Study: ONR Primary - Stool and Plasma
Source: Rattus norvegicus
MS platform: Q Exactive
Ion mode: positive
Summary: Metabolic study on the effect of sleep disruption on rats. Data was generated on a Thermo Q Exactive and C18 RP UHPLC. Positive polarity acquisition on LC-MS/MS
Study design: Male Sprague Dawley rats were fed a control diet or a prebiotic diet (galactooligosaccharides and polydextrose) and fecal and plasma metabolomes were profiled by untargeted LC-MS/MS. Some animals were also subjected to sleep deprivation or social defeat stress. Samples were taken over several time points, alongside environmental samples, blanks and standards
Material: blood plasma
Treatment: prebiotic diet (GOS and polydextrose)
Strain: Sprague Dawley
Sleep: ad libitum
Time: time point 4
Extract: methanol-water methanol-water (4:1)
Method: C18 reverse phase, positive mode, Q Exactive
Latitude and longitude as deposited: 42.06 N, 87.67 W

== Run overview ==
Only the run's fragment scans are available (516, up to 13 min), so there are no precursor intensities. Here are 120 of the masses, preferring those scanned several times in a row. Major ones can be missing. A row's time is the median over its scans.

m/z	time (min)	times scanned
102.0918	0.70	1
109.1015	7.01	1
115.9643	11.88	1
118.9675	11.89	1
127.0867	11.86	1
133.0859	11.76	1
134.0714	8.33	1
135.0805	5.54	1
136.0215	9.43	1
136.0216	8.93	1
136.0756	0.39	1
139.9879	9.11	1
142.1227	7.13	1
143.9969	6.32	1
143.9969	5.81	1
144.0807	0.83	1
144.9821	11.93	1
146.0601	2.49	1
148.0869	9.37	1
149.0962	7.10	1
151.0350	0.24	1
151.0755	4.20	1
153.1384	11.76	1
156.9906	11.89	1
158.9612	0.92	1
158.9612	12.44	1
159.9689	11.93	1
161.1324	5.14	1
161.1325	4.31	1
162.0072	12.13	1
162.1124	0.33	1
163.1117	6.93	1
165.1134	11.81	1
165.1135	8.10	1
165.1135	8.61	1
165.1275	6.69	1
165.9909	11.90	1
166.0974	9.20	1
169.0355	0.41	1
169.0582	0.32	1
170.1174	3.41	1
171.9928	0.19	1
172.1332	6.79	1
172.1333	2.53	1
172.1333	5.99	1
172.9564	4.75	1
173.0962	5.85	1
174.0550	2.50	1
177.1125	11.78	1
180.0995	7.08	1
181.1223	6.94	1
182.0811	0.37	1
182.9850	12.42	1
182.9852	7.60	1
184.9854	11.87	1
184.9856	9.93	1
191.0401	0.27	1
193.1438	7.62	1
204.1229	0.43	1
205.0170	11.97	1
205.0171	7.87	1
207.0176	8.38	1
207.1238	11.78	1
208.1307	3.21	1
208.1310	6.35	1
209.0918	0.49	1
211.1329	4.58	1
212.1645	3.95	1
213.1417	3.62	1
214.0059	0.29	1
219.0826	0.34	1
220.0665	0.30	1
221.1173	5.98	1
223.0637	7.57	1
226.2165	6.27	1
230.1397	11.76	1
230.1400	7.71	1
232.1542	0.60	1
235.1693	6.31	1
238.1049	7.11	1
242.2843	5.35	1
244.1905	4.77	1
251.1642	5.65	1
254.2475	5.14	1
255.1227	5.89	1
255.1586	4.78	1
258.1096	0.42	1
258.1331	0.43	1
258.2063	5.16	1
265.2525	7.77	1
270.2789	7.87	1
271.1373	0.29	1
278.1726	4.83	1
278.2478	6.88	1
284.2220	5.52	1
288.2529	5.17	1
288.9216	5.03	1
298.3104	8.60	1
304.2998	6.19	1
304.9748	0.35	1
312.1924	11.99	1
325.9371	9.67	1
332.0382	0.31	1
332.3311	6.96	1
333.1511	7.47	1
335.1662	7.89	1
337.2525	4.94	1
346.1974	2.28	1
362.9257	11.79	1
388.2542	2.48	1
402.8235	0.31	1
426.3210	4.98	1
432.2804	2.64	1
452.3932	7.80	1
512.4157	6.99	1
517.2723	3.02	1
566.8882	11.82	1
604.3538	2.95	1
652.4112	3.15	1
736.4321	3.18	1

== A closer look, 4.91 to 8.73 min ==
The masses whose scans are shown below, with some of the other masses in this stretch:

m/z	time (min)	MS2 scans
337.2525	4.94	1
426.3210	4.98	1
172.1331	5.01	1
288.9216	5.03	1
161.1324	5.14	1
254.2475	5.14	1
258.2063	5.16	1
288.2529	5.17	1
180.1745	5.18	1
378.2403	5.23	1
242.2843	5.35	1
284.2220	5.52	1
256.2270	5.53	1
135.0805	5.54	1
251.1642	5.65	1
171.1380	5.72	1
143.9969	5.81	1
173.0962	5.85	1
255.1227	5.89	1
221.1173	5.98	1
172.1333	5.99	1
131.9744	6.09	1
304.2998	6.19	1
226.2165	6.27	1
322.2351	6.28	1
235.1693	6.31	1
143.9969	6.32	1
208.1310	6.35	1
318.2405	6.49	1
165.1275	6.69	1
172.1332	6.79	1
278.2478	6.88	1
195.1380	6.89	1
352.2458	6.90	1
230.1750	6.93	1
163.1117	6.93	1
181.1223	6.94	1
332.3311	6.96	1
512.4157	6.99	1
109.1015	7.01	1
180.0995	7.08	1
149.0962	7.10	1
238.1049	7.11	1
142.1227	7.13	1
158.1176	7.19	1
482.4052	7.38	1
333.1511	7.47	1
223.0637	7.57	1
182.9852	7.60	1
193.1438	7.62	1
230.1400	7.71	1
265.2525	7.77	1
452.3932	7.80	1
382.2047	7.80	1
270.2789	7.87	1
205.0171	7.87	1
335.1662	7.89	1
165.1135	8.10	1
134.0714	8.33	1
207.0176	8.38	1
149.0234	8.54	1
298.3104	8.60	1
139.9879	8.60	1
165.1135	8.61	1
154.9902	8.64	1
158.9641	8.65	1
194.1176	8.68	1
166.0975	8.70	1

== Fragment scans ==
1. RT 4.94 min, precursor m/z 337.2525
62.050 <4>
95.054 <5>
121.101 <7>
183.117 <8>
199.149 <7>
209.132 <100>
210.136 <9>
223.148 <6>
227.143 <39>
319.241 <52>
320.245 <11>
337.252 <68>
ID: Best ion formula, uncertain: C24H33O+.
Assigned peaks:
121.101 C9H13+
183.117 C14H15+
199.149 C15H19+
209.132 C16H17+
223.148 C17H19+
227.143 C16H19O+
337.252 C24H33O+ (precursor)

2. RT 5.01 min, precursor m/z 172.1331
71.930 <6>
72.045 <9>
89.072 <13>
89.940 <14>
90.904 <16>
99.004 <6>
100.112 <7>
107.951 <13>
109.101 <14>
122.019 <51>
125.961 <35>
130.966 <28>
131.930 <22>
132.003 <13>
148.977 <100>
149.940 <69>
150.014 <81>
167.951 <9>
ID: Best ion formula, uncertain: C9H18NO2+. Much of the strong signal is not assigned to this ion.

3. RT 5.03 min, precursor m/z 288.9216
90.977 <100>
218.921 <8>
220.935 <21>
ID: Likely inorganic or metal-containing ion. A better scan would help confirm this.

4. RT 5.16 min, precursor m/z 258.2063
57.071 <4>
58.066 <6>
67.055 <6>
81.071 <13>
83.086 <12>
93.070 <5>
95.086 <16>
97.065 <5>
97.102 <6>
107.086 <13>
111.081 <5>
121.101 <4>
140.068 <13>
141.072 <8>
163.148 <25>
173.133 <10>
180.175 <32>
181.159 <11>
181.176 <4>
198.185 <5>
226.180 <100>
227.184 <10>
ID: C14H28NO3+; most likely C14H27NO3 as [M+H]+. No structure assigned.
Assigned peaks:
57.071 C4H9+
58.066 C3H8N+
67.055 C5H7+
81.071 C6H9+
83.086 C6H11+
93.070 C7H9+
95.086 C7H11+
97.065 C6H9O+
97.102 C7H13+
107.086 C8H11+
111.081 C7H11O+
163.148 C12H19+
173.133 C13H17+
180.175 C12H22N+ loss of C2H6O3
181.159 C12H21O+ loss of C2H7NO2
198.185 C12H24NO+ loss of C2H4O2
226.180 C13H24NO2+ loss of CH4O

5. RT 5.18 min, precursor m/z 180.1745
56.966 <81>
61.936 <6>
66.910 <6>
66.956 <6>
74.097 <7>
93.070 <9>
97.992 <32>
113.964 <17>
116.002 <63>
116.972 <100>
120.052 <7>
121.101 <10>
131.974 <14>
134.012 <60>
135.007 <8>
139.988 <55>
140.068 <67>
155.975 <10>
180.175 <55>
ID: Composition C12H22N+; not identified further. May be an in-source fragment. Much of the strong signal is not assigned to this ion.

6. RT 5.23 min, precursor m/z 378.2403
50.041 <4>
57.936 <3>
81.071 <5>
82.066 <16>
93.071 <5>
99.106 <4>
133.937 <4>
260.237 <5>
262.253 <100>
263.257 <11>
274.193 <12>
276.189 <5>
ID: Composition C18H37NO5P+; not identified further. A better scan would help confirm this.

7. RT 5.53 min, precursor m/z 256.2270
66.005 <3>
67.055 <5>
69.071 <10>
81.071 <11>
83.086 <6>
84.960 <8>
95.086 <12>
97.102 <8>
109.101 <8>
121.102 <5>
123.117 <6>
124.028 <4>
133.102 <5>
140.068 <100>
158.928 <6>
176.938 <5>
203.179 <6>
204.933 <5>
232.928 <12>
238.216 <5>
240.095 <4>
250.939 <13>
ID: C15H30NO2+; most likely C15H26O2 as [M+NH4]+. No structure assigned. Much of the strong signal is not assigned to this ion.

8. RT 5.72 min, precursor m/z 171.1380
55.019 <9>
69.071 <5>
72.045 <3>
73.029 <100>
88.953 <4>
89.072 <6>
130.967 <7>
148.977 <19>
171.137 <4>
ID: Likely the lipid FA 10:1 (C10H18O2, [M+H]+).
Assigned peaks:
55.019 C3H3O+
69.071 C5H9+
73.029 C3H5O2+ loss of C7H14
171.137 C10H19O2+ (precursor)

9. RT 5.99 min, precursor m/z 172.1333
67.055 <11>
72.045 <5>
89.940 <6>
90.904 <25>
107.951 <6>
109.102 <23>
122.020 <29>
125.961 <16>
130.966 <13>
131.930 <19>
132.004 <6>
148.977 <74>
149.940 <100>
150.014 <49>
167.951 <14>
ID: Best ion formula, uncertain: C9H18NO2+. Much of the strong signal is not assigned to this ion.

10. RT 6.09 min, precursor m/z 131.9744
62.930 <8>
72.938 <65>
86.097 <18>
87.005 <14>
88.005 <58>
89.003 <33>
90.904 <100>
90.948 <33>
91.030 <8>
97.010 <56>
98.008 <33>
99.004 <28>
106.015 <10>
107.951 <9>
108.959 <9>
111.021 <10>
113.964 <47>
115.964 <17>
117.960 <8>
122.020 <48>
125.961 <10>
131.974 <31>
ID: Likely inorganic or metal-containing ion.

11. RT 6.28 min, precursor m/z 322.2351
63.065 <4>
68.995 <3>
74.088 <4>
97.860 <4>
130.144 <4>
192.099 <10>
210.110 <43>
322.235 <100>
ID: Best ion formula, uncertain: C17H33NNaO3+.
Possible structures for C17H33NO3 [M+Na]+ (probability):
octan-2-yl 7-acetamidoheptanoate, CCCCCCC(C)OC(=O)CCCCCCNC(C)=O (0.11)
none of these (0.89)
Assigned peaks:
68.995 CH2NaO2+
192.099 C9H15NNaO2+
210.110 C9H17NNaO3+
322.235 C17H33NNaO3+ (precursor)

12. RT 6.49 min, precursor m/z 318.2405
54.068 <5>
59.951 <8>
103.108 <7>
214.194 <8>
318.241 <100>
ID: Composition C18H33NNaO2+; not identified further. This ion alone may not settle the call.

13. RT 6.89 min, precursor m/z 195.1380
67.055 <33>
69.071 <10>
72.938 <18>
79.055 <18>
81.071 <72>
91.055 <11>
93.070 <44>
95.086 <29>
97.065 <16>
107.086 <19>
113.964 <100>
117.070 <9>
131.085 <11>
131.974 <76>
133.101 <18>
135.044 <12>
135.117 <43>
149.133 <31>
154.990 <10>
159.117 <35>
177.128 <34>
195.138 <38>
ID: C12H19O2+; most likely C12H18O2 as [M+H]+. No structure assigned. Likely class: Lactones.
Assigned peaks:
67.055 C5H7+
69.071 C5H9+
79.055 C6H7+
81.071 C6H9+
91.055 C7H7+
93.070 C7H9+
95.086 C7H11+
97.065 C6H9O+ loss of C6H10O
107.086 C8H11+ loss of C4H8O2
117.070 C9H9+
131.085 C10H11+
133.101 C10H13+ loss of C2H6O2
135.117 C10H15+ loss of C2H4O2
149.133 C11H17+ loss of CH2O2
159.117 C12H15+ loss of 2 H2O
177.128 C12H17O+ loss of H2O
195.138 C12H19O2+ (precursor)

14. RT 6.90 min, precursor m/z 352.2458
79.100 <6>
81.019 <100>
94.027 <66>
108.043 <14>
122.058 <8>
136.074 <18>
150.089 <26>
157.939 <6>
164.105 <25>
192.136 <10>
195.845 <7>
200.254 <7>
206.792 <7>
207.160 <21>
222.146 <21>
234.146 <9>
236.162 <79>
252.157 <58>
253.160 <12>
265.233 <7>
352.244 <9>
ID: C18H35NNaO4+; most likely C18H35NO4 as [M+Na]+. No structure assigned. A better scan would help confirm this.
Possible structures for C18H35NO4 [M+Na]+ (probability):
CCCCCCCCC1OOC(CCCCCCCC(N)=O)O1 (in silico) (0.12)
none of these (0.88)
Assigned peaks:
94.027 C3H5NNaO+
108.043 C4H7NNaO+
122.058 C5H9NNaO+
136.074 C6H11NNaO+
150.089 C7H13NNaO+
164.105 C8H15NNaO+
192.136 C10H19NNaO+
207.160 C10H23O4+
222.146 C11H21NNaO2+
236.162 C12H23NNaO2+
252.157 C12H23NNaO3+
352.244 C18H35NNaO4+ (precursor)

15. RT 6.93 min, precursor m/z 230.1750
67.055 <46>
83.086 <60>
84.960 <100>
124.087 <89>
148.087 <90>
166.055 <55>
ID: Best ion formula, uncertain: C12H24NO3+.

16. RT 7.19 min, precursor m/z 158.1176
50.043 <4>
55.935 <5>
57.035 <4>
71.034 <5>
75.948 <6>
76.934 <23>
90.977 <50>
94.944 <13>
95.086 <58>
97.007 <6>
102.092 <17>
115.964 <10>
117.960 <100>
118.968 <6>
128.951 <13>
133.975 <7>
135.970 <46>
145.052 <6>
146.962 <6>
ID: Composition C8H16NO2+; not identified further. Much of the strong signal is not assigned to this ion.

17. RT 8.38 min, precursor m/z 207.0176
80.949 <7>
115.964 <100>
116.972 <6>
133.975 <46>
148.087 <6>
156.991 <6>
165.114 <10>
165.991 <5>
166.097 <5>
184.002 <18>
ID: No confident formula. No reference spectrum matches.

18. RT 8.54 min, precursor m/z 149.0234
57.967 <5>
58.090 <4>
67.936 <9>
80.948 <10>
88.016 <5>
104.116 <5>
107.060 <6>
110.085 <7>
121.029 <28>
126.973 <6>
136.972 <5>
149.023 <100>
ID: Best ion formula, uncertain: C8H5O3+.

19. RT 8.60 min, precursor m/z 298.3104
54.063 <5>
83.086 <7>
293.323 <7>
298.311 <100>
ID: Composition C19H40NO+; not identified further.

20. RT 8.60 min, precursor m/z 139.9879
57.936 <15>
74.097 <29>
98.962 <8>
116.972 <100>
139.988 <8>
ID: Likely inorganic or metal-containing ion. A better scan would help confirm this.

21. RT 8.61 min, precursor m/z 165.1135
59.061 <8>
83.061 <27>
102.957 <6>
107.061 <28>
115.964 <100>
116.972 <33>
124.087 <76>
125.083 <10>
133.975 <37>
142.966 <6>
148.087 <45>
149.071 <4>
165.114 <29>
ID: Best ion formula, uncertain: C8H13N4+.
Assigned peaks:
59.061 C2H7N2+
83.061 C4H7N2+ loss of C4H6N2
107.061 C6H7N2+ loss of C2H6N2
124.087 C6H10N3+ loss of C2H3N
125.083 C5H9N4+ loss of C3H4
148.087 C8H10N3+ loss of NH3
165.114 C8H13N4+ (precursor)

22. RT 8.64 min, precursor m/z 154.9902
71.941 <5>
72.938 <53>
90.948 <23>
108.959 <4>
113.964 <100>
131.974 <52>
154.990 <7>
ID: Likely inorganic or metal-containing ion.

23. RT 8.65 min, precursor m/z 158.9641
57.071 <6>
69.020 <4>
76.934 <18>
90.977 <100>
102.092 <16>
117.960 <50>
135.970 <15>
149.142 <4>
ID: Likely salt cluster ion.

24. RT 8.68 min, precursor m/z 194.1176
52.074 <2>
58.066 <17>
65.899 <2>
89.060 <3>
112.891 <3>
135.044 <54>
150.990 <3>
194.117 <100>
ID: Best ion formula, uncertain: C11H16NO2+.
Possible structures for C11H16NO2 [M]+ (probability):
(3-carboxyphenyl)methyl-trimethylazanium, C[N+](C)(C)Cc1cccc(C(=O)O)c1 (0.47)
(4-carboxyphenyl)methyl-trimethylazanium, C[N+](C)(C)Cc1ccc(C(=O)O)cc1 (0.05)
none of these (0.48)
Assigned peaks:
58.066 C3H8N+
135.044 C8H7O2+ loss of C3H9N
194.117 C11H16NO2+ (precursor)

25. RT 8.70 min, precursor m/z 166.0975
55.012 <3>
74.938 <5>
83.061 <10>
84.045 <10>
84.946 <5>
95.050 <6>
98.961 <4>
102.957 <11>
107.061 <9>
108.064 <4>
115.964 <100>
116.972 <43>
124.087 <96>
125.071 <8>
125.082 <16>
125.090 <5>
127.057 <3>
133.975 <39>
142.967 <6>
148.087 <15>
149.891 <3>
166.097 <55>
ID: Composition C8H12N3O+; not identified further. A better scan would help confirm this.

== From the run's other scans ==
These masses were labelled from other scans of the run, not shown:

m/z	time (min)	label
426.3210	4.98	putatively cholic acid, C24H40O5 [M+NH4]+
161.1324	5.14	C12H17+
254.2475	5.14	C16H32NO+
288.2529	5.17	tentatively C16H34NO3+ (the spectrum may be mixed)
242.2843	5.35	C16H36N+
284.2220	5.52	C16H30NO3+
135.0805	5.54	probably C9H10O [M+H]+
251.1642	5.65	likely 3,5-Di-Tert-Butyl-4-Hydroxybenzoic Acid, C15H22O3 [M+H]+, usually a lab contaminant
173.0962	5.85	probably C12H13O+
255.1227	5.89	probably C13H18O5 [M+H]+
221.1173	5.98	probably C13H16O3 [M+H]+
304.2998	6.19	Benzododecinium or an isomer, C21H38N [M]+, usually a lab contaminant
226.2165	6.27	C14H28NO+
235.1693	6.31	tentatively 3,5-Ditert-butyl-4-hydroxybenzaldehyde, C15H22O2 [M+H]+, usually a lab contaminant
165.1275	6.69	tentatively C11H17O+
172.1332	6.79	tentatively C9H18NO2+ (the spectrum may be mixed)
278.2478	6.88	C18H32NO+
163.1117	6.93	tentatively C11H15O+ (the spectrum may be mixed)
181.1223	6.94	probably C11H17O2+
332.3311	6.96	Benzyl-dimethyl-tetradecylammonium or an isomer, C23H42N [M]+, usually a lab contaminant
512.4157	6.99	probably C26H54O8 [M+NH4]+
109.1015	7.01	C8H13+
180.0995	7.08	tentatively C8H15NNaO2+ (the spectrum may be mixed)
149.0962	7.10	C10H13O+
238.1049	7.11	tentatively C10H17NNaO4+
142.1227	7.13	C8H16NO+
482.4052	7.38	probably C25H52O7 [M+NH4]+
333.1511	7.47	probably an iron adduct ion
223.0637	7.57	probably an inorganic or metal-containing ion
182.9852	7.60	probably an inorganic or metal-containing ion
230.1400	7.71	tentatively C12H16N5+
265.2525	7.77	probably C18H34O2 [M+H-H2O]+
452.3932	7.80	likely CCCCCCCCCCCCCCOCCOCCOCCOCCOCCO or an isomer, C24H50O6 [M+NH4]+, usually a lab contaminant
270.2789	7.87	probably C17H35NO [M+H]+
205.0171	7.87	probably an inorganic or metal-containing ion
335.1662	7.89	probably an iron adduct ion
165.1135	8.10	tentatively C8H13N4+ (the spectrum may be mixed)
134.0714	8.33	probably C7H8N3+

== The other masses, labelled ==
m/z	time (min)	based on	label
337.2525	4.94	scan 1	tentatively C24H33O+
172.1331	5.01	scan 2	tentatively C9H18NO2+ (the spectrum may be mixed)
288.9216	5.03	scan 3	probably an inorganic or metal-containing ion
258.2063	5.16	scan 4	probably C14H27NO3 [M+H]+
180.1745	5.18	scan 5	probably C12H22N+ (the spectrum may be mixed)
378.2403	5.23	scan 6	probably C18H37NO5P+
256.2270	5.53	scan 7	probably C15H26O2 [M+NH4]+ (the spectrum may be mixed)
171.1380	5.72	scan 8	likely FA 10:1, C10H18O2 [M+H]+
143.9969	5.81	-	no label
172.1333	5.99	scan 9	tentatively C9H18NO2+ (the spectrum may be mixed)
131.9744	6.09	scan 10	probably an inorganic or metal-containing ion
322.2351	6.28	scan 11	tentatively C17H33NNaO3+
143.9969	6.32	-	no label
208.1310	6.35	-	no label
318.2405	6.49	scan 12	probably C18H33NNaO2+
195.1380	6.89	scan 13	probably C12H18O2 [M+H]+
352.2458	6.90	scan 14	probably C18H35NO4 [M+Na]+
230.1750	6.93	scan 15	tentatively C12H24NO3+
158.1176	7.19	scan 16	probably C8H16NO2+ (the spectrum may be mixed)
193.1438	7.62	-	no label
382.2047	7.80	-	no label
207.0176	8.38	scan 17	no label
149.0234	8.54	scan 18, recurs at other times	tentatively C8H5O3+ (perhaps background, or a peak's tail)
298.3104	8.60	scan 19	probably C19H40NO+
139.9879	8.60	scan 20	probably an inorganic or metal-containing ion
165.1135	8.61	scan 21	tentatively C8H13N4+
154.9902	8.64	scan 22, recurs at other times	probably an inorganic or metal-containing ion (perhaps background, or a peak's tail)
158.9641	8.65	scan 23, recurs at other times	probably a salt cluster ion (perhaps background, or a peak's tail)
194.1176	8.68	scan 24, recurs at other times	tentatively C11H16NO2+ (perhaps background, or a peak's tail)
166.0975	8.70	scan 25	probably C8H12N3O+